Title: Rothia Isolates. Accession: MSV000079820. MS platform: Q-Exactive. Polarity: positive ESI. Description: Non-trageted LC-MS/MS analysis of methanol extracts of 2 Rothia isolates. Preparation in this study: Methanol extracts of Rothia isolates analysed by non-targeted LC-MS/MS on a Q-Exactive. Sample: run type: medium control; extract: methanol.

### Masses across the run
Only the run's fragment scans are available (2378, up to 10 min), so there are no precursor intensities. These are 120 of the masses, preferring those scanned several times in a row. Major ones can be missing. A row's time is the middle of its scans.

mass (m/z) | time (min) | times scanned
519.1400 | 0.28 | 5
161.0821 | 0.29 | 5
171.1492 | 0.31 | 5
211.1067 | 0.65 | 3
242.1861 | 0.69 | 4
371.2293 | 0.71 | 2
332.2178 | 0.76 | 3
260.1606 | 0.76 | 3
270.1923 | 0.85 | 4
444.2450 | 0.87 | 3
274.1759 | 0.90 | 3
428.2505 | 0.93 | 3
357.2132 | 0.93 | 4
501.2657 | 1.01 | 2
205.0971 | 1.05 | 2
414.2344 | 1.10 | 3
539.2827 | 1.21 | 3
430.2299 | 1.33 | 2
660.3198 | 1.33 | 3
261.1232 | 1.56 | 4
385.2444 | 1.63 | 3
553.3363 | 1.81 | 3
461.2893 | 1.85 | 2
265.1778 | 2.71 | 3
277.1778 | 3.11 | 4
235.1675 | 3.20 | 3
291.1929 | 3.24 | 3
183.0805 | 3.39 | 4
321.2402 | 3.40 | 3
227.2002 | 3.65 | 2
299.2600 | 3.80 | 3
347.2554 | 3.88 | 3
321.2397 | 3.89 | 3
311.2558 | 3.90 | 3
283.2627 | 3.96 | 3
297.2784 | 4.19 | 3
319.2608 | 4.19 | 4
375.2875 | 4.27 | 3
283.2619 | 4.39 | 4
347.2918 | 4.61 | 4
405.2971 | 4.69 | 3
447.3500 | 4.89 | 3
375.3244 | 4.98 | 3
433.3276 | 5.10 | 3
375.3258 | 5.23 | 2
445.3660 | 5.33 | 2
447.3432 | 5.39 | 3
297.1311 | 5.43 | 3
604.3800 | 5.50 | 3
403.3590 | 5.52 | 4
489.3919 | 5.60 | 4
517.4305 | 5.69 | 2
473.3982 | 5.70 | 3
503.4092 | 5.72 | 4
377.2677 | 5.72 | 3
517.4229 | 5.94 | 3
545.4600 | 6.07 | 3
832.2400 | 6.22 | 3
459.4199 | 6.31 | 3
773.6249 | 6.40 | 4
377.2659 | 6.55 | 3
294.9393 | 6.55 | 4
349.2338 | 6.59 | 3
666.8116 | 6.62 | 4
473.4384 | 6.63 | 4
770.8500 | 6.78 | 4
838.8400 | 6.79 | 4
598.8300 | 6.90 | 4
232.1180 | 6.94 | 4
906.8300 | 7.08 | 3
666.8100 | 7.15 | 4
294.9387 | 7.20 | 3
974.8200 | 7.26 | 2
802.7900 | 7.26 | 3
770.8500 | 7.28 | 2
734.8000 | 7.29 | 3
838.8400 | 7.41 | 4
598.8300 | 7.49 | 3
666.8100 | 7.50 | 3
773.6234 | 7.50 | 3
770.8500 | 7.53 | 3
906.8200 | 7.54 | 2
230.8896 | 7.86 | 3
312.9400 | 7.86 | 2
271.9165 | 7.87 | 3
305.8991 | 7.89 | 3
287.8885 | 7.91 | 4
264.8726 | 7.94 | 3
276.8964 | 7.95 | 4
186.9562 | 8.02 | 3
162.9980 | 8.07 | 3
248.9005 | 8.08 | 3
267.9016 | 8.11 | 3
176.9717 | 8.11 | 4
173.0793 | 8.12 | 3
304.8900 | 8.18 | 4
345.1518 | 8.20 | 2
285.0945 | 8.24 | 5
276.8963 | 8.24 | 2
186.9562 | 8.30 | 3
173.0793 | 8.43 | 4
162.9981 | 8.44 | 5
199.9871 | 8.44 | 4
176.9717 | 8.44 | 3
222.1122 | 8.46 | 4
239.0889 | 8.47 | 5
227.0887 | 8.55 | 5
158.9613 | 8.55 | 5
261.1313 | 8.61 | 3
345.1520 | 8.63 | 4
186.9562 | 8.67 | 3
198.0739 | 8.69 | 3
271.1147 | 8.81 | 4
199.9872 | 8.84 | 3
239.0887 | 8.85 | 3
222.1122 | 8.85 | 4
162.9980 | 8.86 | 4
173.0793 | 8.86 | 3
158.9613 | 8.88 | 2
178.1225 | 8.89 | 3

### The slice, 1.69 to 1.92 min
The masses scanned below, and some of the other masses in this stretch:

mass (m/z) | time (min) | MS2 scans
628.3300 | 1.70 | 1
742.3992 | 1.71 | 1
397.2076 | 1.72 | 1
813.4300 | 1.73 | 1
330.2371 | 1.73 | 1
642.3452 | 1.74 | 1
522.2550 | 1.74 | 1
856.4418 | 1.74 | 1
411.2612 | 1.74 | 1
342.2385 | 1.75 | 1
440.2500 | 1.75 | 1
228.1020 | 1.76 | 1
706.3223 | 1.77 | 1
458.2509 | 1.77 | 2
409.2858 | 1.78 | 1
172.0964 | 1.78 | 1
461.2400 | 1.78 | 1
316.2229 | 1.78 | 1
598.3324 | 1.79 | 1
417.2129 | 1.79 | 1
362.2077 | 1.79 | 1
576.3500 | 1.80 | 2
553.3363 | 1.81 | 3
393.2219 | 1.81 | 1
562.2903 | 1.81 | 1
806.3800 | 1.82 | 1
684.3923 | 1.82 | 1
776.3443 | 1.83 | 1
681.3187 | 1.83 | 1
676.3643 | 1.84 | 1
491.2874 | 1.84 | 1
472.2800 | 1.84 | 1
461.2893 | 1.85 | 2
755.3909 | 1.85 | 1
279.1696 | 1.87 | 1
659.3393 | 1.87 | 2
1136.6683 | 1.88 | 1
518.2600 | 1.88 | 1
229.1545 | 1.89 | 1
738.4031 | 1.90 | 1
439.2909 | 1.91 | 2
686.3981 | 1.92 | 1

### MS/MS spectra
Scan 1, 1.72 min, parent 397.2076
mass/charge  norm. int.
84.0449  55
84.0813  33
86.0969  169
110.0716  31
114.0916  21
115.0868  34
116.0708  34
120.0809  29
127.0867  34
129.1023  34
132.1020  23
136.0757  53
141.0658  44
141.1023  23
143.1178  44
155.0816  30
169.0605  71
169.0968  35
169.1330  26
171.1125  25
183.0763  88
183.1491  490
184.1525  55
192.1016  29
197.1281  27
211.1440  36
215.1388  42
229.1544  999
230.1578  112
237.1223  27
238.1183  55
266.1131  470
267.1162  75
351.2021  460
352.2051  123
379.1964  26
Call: Likely formula C18H28N4O6 ([M+H]+, ion C18H29N4O6+). Likely class: Polypeptides.
Peak formulas, by exact mass:
  m/z 84.0449 C4H6NO+
  m/z 86.0969 C5H12N+
  m/z 136.0757 C8H10NO+
  m/z 141.0658 C6H9N2O2+
  m/z 143.1178 C7H15N2O+
  m/z 169.0605 C7H9N2O3+
  m/z 183.0763 C8H11N2O3+
  m/z 183.1491 C10H19N2O+
  m/z 215.1388 C10H19N2O3+ (loss of C8H10N2O3)
  m/z 229.1544 C11H21N2O3+ (loss of C7H8N2O3)
  m/z 238.1183 C11H16N3O3+ (loss of C7H13NO3)
  m/z 266.1131 C12H16N3O4+ (loss of C6H13NO2)
  m/z 351.2021 C17H27N4O4+ (loss of CH2O2)
Candidates for C18H28N4O6 [M+H]+, with the chance of each:
  CCC(C)C(NC(=O)C1CCCN1C(=O)CNC(=O)C1CCC(=O)N1)C(=O)O (in silico), p=0.18
  CC(C)CC(NC(=O)C1CCCN1C(=O)CNC(=O)C1CCC(=O)N1)C(=O)O (in silico), p=0.05
  not listed, p=0.77

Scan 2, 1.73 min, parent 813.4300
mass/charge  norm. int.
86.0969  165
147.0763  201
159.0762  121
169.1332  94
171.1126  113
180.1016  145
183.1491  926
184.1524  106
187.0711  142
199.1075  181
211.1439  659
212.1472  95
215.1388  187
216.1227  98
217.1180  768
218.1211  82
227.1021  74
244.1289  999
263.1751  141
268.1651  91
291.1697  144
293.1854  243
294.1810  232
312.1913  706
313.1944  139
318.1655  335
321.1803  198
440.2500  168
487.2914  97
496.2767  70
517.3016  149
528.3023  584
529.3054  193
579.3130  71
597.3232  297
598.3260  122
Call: Small ions: 171.1126 C8H15N2O2+, 169.1332 C9H17N2O+, 159.0762 C6H11N2O3+, 147.0763 C5H11N2O3+, 86.0969 C5H12N+. Commonly read as 86.0969 (leucine or isoleucine immonium), though other structures fit.

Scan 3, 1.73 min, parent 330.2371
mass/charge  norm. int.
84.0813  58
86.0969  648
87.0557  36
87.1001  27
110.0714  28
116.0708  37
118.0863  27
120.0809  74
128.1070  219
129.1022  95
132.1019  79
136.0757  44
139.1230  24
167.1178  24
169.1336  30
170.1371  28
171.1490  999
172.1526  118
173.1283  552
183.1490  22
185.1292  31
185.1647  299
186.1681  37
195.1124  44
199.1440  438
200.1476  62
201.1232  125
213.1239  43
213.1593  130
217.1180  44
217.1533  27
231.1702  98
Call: Likely formula C16H31N3O4 ([M+H]+, ion C16H32N3O4+).
Peak formulas, by exact mass:
  m/z 84.0813 C5H10N+
  m/z 86.0969 C5H12N+
  m/z 120.0809 C8H10N+
  m/z 128.1070 C7H14NO+
  m/z 129.1022 C6H13N2O+
  m/z 132.1019 C6H14NO2+ (loss of C10H18N2O2)
  m/z 136.0757 C8H10NO+
  m/z 171.1490 C9H19N2O+ (loss of C7H13NO3)
  m/z 173.1283 C8H17N2O2+ (loss of C8H15NO2)
  m/z 185.1647 C10H21N2O+ (loss of C6H11NO3)
  m/z 199.1440 C10H19N2O2+ (loss of C6H13NO2)
  m/z 201.1232 C9H17N2O3+ (loss of C7H15NO)
  m/z 213.1239 C10H17N2O3+ (loss of C6H15NO)
  m/z 213.1593 C11H21N2O2+ (loss of C5H11NO2)
  m/z 217.1180 C9H17N2O4+ (loss of C7H15N)
  m/z 231.1702 C11H23N2O3+ (loss of C5H9NO)

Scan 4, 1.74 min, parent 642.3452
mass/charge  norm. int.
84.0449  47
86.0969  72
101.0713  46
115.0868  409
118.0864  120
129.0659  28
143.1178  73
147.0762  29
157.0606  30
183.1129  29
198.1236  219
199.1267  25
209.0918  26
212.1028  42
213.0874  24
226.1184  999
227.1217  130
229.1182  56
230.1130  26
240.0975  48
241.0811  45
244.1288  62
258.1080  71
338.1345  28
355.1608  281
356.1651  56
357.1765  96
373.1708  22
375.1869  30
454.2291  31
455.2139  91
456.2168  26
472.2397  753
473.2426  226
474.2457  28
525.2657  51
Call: Likely formula C28H47N7O10 ([M+H]+, ion C28H48N7O10+). Likely class: Polypeptides.
Peak formulas, by exact mass:
  m/z 84.0449 C4H6NO+
  m/z 86.0969 C5H12N+
  m/z 101.0713 C4H9N2O+
  m/z 115.0868 C5H11N2O+
  m/z 118.0864 C5H12NO2+
  m/z 143.1178 C7H15N2O+
  m/z 198.1236 C9H16N3O2+
  m/z 212.1028 C9H14N3O3+
  m/z 226.1184 C10H16N3O3+
  m/z 229.1182 C10H17N2O4+
  m/z 240.0975 C10H14N3O4+
  m/z 241.0811 C10H13N2O5+
  m/z 244.1288 C10H18N3O4+
  m/z 258.1080 C10H16N3O5+
  m/z 455.2139 C20H31N4O8+ (loss of C8H17N3O2)
  m/z 472.2397 C20H34N5O8+ (loss of C8H14N2O2)
  m/z 525.2657 C23H37N6O8+ (loss of C5H11NO2)
Candidates for C28H47N7O10 [M+H]+, with the chance of each:
  CCC(C)C(NC(=O)CN)C(=O)N1CCCC1C(=O)NC(CCC(N)=O)C(=O)NC(CCC(=O)O)C(=O)NC(C(=O)O)C(C)C (in silico), p=0.10
  not listed, p=0.90

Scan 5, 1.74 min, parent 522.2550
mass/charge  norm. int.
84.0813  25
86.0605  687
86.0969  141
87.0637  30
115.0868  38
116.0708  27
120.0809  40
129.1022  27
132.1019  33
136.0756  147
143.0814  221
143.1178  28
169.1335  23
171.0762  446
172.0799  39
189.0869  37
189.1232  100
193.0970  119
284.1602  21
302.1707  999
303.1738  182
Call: Likely formula C24H35N5O8 ([M+H]+, ion C24H36N5O8+). Likely class: Carboxylic acids and derivatives.
Peak formulas, by exact mass:
  m/z 86.0605 C4H8NO+
  m/z 86.0969 C5H12N+
  m/z 120.0809 C8H10N+
  m/z 136.0756 C8H10NO+
  m/z 143.0814 C6H11N2O2+
  m/z 171.0762 C7H11N2O3+
  m/z 189.1232 C8H17N2O3+
  m/z 193.0970 C10H13N2O2+
  m/z 302.1707 C13H24N3O5+
Candidates for C24H35N5O8 [M+H]+, with the chance of each:
  CC(C)CC(NC(=O)CNC(=O)C1CC(O)CN1C(=O)C(Cc1ccc(O)cc1)NC(=O)CN)C(=O)O (in silico), p=0.06
  CCC(C)C(NC(=O)CNC(=O)C1CC(O)CN1C(=O)C(Cc1ccc(O)cc1)NC(=O)CN)C(=O)O (in silico), p=0.04
  not listed, p=0.90

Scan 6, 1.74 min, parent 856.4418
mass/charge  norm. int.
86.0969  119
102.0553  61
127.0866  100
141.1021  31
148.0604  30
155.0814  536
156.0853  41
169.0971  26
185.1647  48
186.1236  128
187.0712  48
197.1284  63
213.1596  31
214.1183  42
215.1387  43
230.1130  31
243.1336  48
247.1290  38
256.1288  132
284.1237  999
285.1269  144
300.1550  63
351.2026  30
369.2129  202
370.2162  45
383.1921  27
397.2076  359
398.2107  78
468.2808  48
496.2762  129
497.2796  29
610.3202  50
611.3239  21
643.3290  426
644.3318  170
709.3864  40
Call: Likely formula C37H61N9O14 ([M+H]+, ion C37H62N9O14+). Likely class: Carboxylic acids and derivatives.
Peak formulas, by exact mass:
  m/z 86.0969 C5H12N+
  m/z 102.0553 C4H8NO2+
  m/z 127.0866 C6H11N2O+
  m/z 155.0814 C7H11N2O2+
  m/z 185.1647 C10H21N2O+
  m/z 186.1236 C8H16N3O2+
  m/z 187.0712 C7H11N2O4+
  m/z 197.1284 C10H17N2O2+
  m/z 214.1183 C9H16N3O3+
  m/z 215.1387 C10H19N2O3+
  m/z 243.1336 C11H19N2O4+
  m/z 256.1288 C11H18N3O4+
  m/z 284.1237 C12H18N3O5+
  m/z 300.1550 C13H22N3O5+
  m/z 643.3290 C28H47N6O11+
Candidates for C37H61N9O14 [M+H]+, with the chance of each:
  CCC(C)C(NC(=O)C(CCC(=O)O)NC(=O)CNC(=O)C1CCCN1C(=O)C(NC(=O)C(N)CC(N)=O)C(C)C)C(=O)NC(C(=O)NC(CCC(=O)O)C(=O)O)C(C)C (in silico), p=0.07
  CC(C)CC(NC(=O)C(CCC(=O)O)NC(=O)CNC(=O)C1CCCN1C(=O)C(NC(=O)C(N)CC(N)=O)C(C)C)C(=O)NC(C(=O)NC(CCC(=O)O)C(=O)O)C(C)C (in silico), p=0.04
  not listed, p=0.89

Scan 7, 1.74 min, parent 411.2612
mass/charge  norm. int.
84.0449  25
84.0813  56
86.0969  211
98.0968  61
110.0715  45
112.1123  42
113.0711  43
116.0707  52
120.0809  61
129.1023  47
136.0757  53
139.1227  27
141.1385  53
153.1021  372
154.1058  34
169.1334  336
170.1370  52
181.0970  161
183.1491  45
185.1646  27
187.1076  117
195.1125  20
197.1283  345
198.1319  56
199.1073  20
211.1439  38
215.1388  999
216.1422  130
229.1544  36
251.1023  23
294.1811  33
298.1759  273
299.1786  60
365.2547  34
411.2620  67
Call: Likely formula C20H34N4O5 ([M+H]+, ion C20H35N4O5+).
Peak formulas, by exact mass:
  m/z 84.0813 C5H10N+
  m/z 86.0969 C5H12N+
  m/z 98.0968 C6H12N+
  m/z 110.0715 C5H8N3+
  m/z 112.1123 C7H14N+
  m/z 113.0711 C5H9N2O+
  m/z 116.0707 C5H10NO2+
  m/z 120.0809 C8H10N+
  m/z 129.1023 C6H13N2O+
  m/z 136.0757 C8H10NO+
  m/z 141.1385 C8H17N2+
  m/z 153.1021 C8H13N2O+
  m/z 169.1334 C9H17N2O+
  m/z 181.0970 C9H13N2O2+
  m/z 183.1491 C10H19N2O+
  m/z 187.1076 C8H15N2O3+
  m/z 197.1283 C10H17N2O2+
  m/z 215.1388 C10H19N2O3+ (loss of C10H16N2O2)
  m/z 298.1759 C14H24N3O4+ (loss of C6H11NO)
  m/z 411.2620 C20H35N4O5+ (precursor)

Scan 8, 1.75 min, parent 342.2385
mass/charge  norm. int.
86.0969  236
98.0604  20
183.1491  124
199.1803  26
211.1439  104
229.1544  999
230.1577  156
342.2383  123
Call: Neutral formula C17H31N3O4 ([M+H]+); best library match diprotin A, SMILES CC(CC)C(N)C(=O)N1CCCC1C(=O)NC(C(=O)O)C(C)CC. Regioisomers cannot be ruled out by MS2. Belongs to Organic acids and derivatives / Carboxylic acids and derivatives.
Peak formulas, by exact mass:
  m/z 86.0969 C5H12N+
  m/z 98.0604 C5H8NO+
  m/z 183.1491 C10H19N2O+ (loss of C7H13NO3)
  m/z 211.1439 C11H19N2O2+ (loss of C6H13NO2)
  m/z 229.1544 C11H21N2O3+ (loss of C6H11NO)
  m/z 342.2383 C17H32N3O4+ (precursor)

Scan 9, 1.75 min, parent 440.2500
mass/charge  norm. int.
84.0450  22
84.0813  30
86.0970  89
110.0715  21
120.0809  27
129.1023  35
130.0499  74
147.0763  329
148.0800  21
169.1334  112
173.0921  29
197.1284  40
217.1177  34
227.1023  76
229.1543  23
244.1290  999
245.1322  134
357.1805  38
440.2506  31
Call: Likely formula C20H33N5O6 ([M+H]+, ion C20H34N5O6+). Likely class: Polypeptides.
Peak formulas, by exact mass:
  m/z 86.0970 C5H12N+
  m/z 130.0499 C5H8NO3+
  m/z 147.0763 C5H11N2O3+
  m/z 169.1334 C9H17N2O+
  m/z 197.1284 C10H17N2O2+
  m/z 227.1023 C10H15N2O4+
  m/z 244.1290 C10H18N3O4+ (loss of C10H16N2O2)
  m/z 440.2506 C20H34N5O6+ (precursor)
Candidates for C20H33N5O6 [M+H]+, with the chance of each:
  CC(C)C(NC(=O)C1CCCN1)C(=O)N1CCCC1C(=O)NC(CCC(N)=O)C(=O)O (in silico), p=0.24
  not listed, p=0.76

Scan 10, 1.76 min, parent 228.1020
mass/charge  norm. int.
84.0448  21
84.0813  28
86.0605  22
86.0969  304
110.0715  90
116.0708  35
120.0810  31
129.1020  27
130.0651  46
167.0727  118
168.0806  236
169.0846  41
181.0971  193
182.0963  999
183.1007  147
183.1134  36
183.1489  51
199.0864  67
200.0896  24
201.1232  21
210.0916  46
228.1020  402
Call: The ion is C14H14NO2+.
Peak formulas, by exact mass:
  m/z 130.0651 C9H8N+ (loss of C5H6O2)
  m/z 167.0727 C12H9N+•
  m/z 168.0806 C12H10N+ (loss of C2H4O2)
  m/z 182.0963 C13H12N+ (loss of CH2O2)
  m/z 210.0916 C14H12NO+ (loss of H2O)
  m/z 228.1020 C14H14NO2+ (precursor)

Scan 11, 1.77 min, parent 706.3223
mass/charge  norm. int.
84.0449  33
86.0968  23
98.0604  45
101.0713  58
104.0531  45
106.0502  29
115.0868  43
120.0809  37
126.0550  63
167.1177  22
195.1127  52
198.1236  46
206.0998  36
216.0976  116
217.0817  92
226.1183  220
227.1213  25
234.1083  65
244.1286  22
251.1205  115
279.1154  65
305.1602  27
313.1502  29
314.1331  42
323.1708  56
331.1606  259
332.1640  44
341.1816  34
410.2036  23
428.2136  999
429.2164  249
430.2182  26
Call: Likely formula C32H47N7O9S ([M+H]+, ion C32H48N7O9S+). Likely class: Polypeptides.
Peak formulas, by exact mass:
  m/z 98.0604 C5H8NO+
  m/z 101.0713 C4H9N2O+
  m/z 104.0531 C4H10NS+
  m/z 115.0868 C5H11N2O+
  m/z 126.0550 C6H8NO2+
  m/z 195.1127 C10H15N2O2+
  m/z 198.1236 C9H16N3O2+
  m/z 216.0976 C8H14N3O4+
  m/z 217.0817 C8H13N2O5+
  m/z 226.1183 C10H16N3O3+
  m/z 234.1083 C8H16N3O5+
  m/z 251.1205 C13H19N2OS+
  m/z 279.1154 C14H19N2O2S+
  m/z 331.1606 C13H23N4O6+
  m/z 428.2136 C18H30N5O7+
Candidates for C32H47N7O9S [M+H]+, with the chance of each:
  CSCCC(N)C(=O)NC(Cc1ccccc1)C(=O)N1CCCC1C(=O)N1CCCC1C(=O)NC(CCC(N)=O)C(=O)NC(CO)C(=O)O (in silico), p=0.19
  not listed, p=0.81

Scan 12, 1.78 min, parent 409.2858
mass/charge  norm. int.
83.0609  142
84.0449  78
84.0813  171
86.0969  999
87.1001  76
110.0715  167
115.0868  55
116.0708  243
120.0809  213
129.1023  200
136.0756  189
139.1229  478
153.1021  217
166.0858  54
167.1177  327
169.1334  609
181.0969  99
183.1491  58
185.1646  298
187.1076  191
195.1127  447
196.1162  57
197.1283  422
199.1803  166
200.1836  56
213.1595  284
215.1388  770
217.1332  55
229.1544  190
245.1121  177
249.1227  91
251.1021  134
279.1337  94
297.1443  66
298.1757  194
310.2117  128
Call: Small ions: 169.1334 C9H17N2O+, 167.1177 C9H15N2O+, 153.1021 C8H13N2O+, 139.1229 C8H15N2+, 136.0756 C8H10NO+, 129.1023 C6H13N2O+, 120.0809 C8H10N+, 116.0708 C5H10NO2+, 115.0868 C5H11N2O+, 110.0715 C5H8N3+, 86.0969 C5H12N+, 84.0813 C5H10N+, 84.0449 C4H6NO+, 83.0609 C4H7N2+. Commonly read as 136.0756 (tyrosine immonium), 120.0809 (phenylalanine immonium), 110.0715 (histidine immonium), though other structures fit.

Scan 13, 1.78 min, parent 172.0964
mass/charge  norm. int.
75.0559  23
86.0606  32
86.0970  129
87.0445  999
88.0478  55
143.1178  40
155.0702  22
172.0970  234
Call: The ion is C8H14NO3+.
Peak formulas, by exact mass:
  m/z 86.0970 C5H12N+ (loss of C3H2O3)
  m/z 87.0445 C4H7O2+ (loss of C4H7NO)
  m/z 172.0970 C8H14NO3+ (precursor)

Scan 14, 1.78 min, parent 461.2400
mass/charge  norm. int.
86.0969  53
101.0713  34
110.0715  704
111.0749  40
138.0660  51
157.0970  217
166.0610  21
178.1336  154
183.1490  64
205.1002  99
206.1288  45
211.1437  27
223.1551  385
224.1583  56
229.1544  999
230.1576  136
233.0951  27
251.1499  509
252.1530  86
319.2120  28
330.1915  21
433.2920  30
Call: Small ions: 157.0970 C7H13N2O2+, 138.0660 C6H8N3O+, 110.0715 C5H8N3+, 86.0969 C5H12N+. Commonly read as 110.0715 (histidine immonium), though other structures fit.

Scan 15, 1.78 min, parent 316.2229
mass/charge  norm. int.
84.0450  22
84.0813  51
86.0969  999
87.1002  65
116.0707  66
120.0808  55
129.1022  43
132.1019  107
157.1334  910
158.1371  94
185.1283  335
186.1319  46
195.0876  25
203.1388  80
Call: Likely formula C15H29N3O4 ([M+H]+, ion C15H30N3O4+).
Peak formulas, by exact mass:
  m/z 84.0813 C5H10N+
  m/z 86.0969 C5H12N+
  m/z 116.0707 C5H10NO2+
  m/z 120.0808 C8H10N+
  m/z 129.1022 C6H13N2O+ (loss of C9H17NO3)
  m/z 132.1019 C6H14NO2+ (loss of C9H16N2O2)
  m/z 157.1334 C8H17N2O+ (loss of C7H13NO3)
  m/z 185.1283 C9H17N2O2+ (loss of C6H13NO2)
  m/z 203.1388 C9H19N2O3+ (loss of C6H11NO)
Candidates for C15H29N3O4 [M+H]+, with the chance of each:
  Ala-Ile-Ile, CCC(C)C(NC(=O)C(NC(=O)C(C)N)C(C)CC)C(=O)O, p=0.08
  Ala-Ile-Leu, CCC(C)C(NC(=O)C(C)N)C(=O)NC(CC(C)C)C(=O)O, p=0.06
  Ala-Leu-Ile, CCC(C)C(NC(=O)C(CC(C)C)NC(=O)C(C)N)C(=O)O, p=0.05
  Ala-Leu-Leu, CC(C)CC(NC(=O)C(CC(C)C)NC(=O)C(C)N)C(=O)O, p=0.03
  not listed, p=0.78

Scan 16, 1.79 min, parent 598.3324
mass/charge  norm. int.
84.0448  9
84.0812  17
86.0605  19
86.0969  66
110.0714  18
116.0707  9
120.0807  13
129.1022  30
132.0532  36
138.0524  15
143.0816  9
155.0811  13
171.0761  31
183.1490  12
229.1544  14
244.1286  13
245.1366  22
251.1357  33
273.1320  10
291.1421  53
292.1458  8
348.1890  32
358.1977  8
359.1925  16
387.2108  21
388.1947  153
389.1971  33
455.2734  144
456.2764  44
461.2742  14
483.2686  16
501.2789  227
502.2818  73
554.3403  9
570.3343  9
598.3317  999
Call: Likely formula C28H45N7O6 ([M+Na]+, ion C28H45N7NaO6+). Likely class: Polypeptides.
Peak formulas, by exact mass:
  m/z 84.0812 C5H10N+
  m/z 86.0605 C4H8NO+
  m/z 86.0969 C5H12N+
  m/z 110.0714 C5H8N3+
  m/z 116.0707 C5H10NO2+
  m/z 120.0807 C8H10N+
  m/z 129.1022 C6H13N2O+
  m/z 132.0532 C5H7N3Na+
  m/z 143.0816 C6H11N2O2+
  m/z 155.0811 C7H11N2O2+
  m/z 171.0761 C7H11N2O3+
  m/z 183.1490 C10H19N2O+
  m/z 229.1544 C11H21N2O3+
  m/z 273.1320 C12H18N4NaO2+
  m/z 359.1925 C15H27N4O6+
  m/z 387.2108 C17H28N6NaO3+
  m/z 455.2734 C22H36N6NaO3+ (loss of C6H9NO3)
  m/z 483.2686 C23H36N6NaO4+ (loss of C5H9NO2)
  m/z 501.2789 C23H38N6NaO5+ (loss of C5H7NO)
  m/z 598.3317 C28H45N7NaO6+ (precursor)
Candidates for C28H45N7O6 [M+Na]+, with the chance of each:
  CC(C)CC(NC(=O)C1CCCN1C(=O)C(CC(C)C)NC(=O)C(N)Cc1cnc[nH]1)C(=O)N1CCCC1C(=O)O, p=0.08
  CCC(C)C(NC(=O)C1CCCN1C(=O)C(NC(=O)C(N)Cc1cnc[nH]1)C(C)CC)C(=O)N1CCCC1C(=O)O (in silico), p=0.03
  not listed, p=0.89

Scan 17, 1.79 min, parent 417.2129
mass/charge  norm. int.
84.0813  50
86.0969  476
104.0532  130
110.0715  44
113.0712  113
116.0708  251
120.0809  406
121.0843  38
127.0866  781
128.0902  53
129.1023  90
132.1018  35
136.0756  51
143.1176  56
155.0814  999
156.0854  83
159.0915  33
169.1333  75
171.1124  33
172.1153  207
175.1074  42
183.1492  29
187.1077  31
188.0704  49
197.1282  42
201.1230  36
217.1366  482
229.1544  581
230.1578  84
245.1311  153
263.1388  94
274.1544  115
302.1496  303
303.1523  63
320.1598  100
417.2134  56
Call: Small ions: 169.1333 C9H17N2O+, 155.0814 C7H11N2O2+, 143.1176 C7H15N2O+, 136.0756 C8H10NO+, 129.1023 C6H13N2O+, 127.0866 C6H11N2O+, 120.0809 C8H10N+, 116.0708 C5H10NO2+, 113.0712 C5H9N2O+, 86.0969 C5H12N+, 84.0813 C5H10N+. Commonly read as 120.0809 (phenylalanine immonium), 86.0969 (leucine or isoleucine immonium), though other structures fit. Formula candidates: C21H29N4O5+, score 0.19.

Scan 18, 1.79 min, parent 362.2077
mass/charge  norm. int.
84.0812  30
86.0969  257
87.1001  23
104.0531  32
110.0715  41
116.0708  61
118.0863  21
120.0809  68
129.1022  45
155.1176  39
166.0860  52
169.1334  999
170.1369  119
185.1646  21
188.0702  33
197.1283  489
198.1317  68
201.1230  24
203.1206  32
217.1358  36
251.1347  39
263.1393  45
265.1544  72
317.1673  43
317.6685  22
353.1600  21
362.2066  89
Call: Likely formula C19H27N3O4 ([M+H]+, ion C19H28N3O4+).
Peak formulas, by exact mass:
  m/z 86.0969 C5H12N+
  m/z 110.0715 C5H8N3+
  m/z 116.0708 C5H10NO2+
  m/z 120.0809 C8H10N+
  m/z 129.1022 C6H13N2O+
  m/z 166.0860 C9H12NO2+ (loss of C10H16N2O2)
  m/z 169.1334 C9H17N2O+ (loss of C10H11NO3)
  m/z 197.1283 C10H17N2O2+ (loss of C9H11NO2)
  m/z 263.1393 C14H19N2O3+ (loss of C5H9NO)
  m/z 265.1544 C14H21N2O3+ (loss of C5H7NO)
  m/z 362.2066 C19H28N3O4+ (precursor)
Candidates for C19H27N3O4 [M+H]+, with the chance of each:
  Pro-Val-Phe, CC(C)C(NC(=O)C1CCCN1)C(=O)NC(Cc1ccccc1)C(=O)O, p=0.47
  not listed, p=0.53

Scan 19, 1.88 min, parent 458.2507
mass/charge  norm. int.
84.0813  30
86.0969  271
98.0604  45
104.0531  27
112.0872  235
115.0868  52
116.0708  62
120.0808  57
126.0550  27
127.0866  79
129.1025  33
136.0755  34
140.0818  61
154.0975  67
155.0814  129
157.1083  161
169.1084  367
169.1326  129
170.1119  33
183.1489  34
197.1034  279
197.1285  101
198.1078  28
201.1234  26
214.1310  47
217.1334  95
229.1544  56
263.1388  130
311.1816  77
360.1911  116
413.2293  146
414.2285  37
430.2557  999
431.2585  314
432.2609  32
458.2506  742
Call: Likely formula C22H31N7O4 ([M+H]+, ion C22H32N7O4+).
Peak formulas, by exact mass:
  m/z 86.0969 C5H12N+
  m/z 98.0604 C5H8NO+
  m/z 112.0872 C5H10N3+
  m/z 115.0868 C5H11N2O+
  m/z 116.0708 C5H10NO2+
  m/z 120.0808 C8H10N+
  m/z 127.0866 C6H11N2O+
  m/z 140.0818 C6H10N3O+
  m/z 154.0975 C7H12N3O+
  m/z 155.0814 C7H11N2O2+
  m/z 157.1083 C6H13N4O+
  m/z 169.1084 C7H13N4O+
  m/z 197.1034 C8H13N4O2+
  m/z 197.1285 C10H17N2O2+
  m/z 217.1334 C13H17N2O+
  m/z 229.1544 C11H21N2O3+
  m/z 263.1388 C14H19N2O3+ (loss of C8H13N5O)
  m/z 311.1816 C13H23N6O3+ (loss of C9H9NO)
  m/z 360.1911 C19H26N3O4+ (loss of C3H6N4)
  m/z 413.2293 C21H29N6O3+ (loss of CH3NO)
  m/z 430.2557 C21H32N7O3+ (loss of CO)
  m/z 458.2506 C22H32N7O4+ (precursor)

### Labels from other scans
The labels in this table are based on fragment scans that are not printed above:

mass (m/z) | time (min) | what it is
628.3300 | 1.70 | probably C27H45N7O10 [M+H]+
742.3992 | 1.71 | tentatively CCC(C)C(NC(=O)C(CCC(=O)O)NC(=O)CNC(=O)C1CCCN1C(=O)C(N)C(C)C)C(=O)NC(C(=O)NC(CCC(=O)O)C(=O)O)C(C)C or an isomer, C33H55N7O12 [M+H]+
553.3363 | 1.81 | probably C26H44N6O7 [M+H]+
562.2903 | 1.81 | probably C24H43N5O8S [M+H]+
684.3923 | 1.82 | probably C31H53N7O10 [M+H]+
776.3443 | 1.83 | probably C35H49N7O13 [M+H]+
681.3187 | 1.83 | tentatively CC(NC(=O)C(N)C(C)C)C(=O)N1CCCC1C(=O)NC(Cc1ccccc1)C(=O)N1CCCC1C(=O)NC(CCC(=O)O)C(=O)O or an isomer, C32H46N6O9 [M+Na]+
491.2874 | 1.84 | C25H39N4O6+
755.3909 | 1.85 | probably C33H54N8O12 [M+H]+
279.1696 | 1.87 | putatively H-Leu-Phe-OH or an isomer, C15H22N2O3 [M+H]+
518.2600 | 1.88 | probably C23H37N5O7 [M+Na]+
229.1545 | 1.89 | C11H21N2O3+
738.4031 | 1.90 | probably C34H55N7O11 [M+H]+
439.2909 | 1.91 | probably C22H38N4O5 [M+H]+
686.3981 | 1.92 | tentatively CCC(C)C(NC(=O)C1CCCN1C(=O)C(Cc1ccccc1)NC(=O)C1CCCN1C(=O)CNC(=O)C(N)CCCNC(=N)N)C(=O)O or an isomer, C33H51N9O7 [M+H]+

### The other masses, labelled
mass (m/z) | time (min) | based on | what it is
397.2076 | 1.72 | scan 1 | probably C18H28N4O6 [M+H]+
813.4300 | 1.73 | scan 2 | unknown
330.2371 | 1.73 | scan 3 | probably C16H31N3O4 [M+H]+
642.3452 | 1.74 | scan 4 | probably C28H47N7O10 [M+H]+
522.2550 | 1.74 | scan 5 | probably C24H35N5O8 [M+H]+
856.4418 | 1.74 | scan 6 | probably C37H61N9O14 [M+H]+
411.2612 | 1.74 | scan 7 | probably C20H34N4O5 [M+H]+
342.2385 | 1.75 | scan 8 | putatively diprotin A or an isomer, C17H31N3O4 [M+H]+
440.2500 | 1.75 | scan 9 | probably C20H33N5O6 [M+H]+
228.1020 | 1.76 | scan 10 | C14H14NO2+
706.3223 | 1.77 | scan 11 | probably C32H47N7O9S [M+H]+
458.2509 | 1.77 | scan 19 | probably C22H31N7O4 [M+H]+
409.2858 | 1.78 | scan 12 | unknown
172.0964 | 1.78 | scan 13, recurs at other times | C8H14NO3+ (perhaps background, or a peak's tail)
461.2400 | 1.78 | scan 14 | unknown
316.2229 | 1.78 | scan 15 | probably C15H29N3O4 [M+H]+
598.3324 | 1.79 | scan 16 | probably C28H45N7O6 [M+Na]+
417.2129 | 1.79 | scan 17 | unknown
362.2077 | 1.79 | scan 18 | probably C19H27N3O4 [M+H]+
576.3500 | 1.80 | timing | probably [M+H]+ of the molecule that gives 598.3324 (C28H45N7O6)
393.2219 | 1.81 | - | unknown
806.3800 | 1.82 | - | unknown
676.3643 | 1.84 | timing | probably [M+NH4]+ of the molecule that gives 681.3187 (C32H46N6O9)
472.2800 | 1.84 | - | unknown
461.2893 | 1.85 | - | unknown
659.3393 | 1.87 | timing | probably [M+H]+ of the molecule that gives 681.3187 (C32H46N6O9)
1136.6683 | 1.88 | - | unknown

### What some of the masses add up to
- At 1.79 min, 2 masses probably come from one molecule, C28H45N7O6: 598.3324 [M+Na]+ and 576.3500 [M+H]+.
- At 1.83 min, 3 masses probably come from one molecule, tentatively CC(NC(=O)C(N)C(C)C)C(=O)N1CCCC1C(=O)NC(Cc1ccccc1)C(=O)N1CCCC1C(=O)NC(CCC(=O)O)C(=O)O or an isomer (C32H46N6O9): 681.3187 [M+Na]+, 659.3393 [M+H]+ and 676.3643 [M+NH4]+.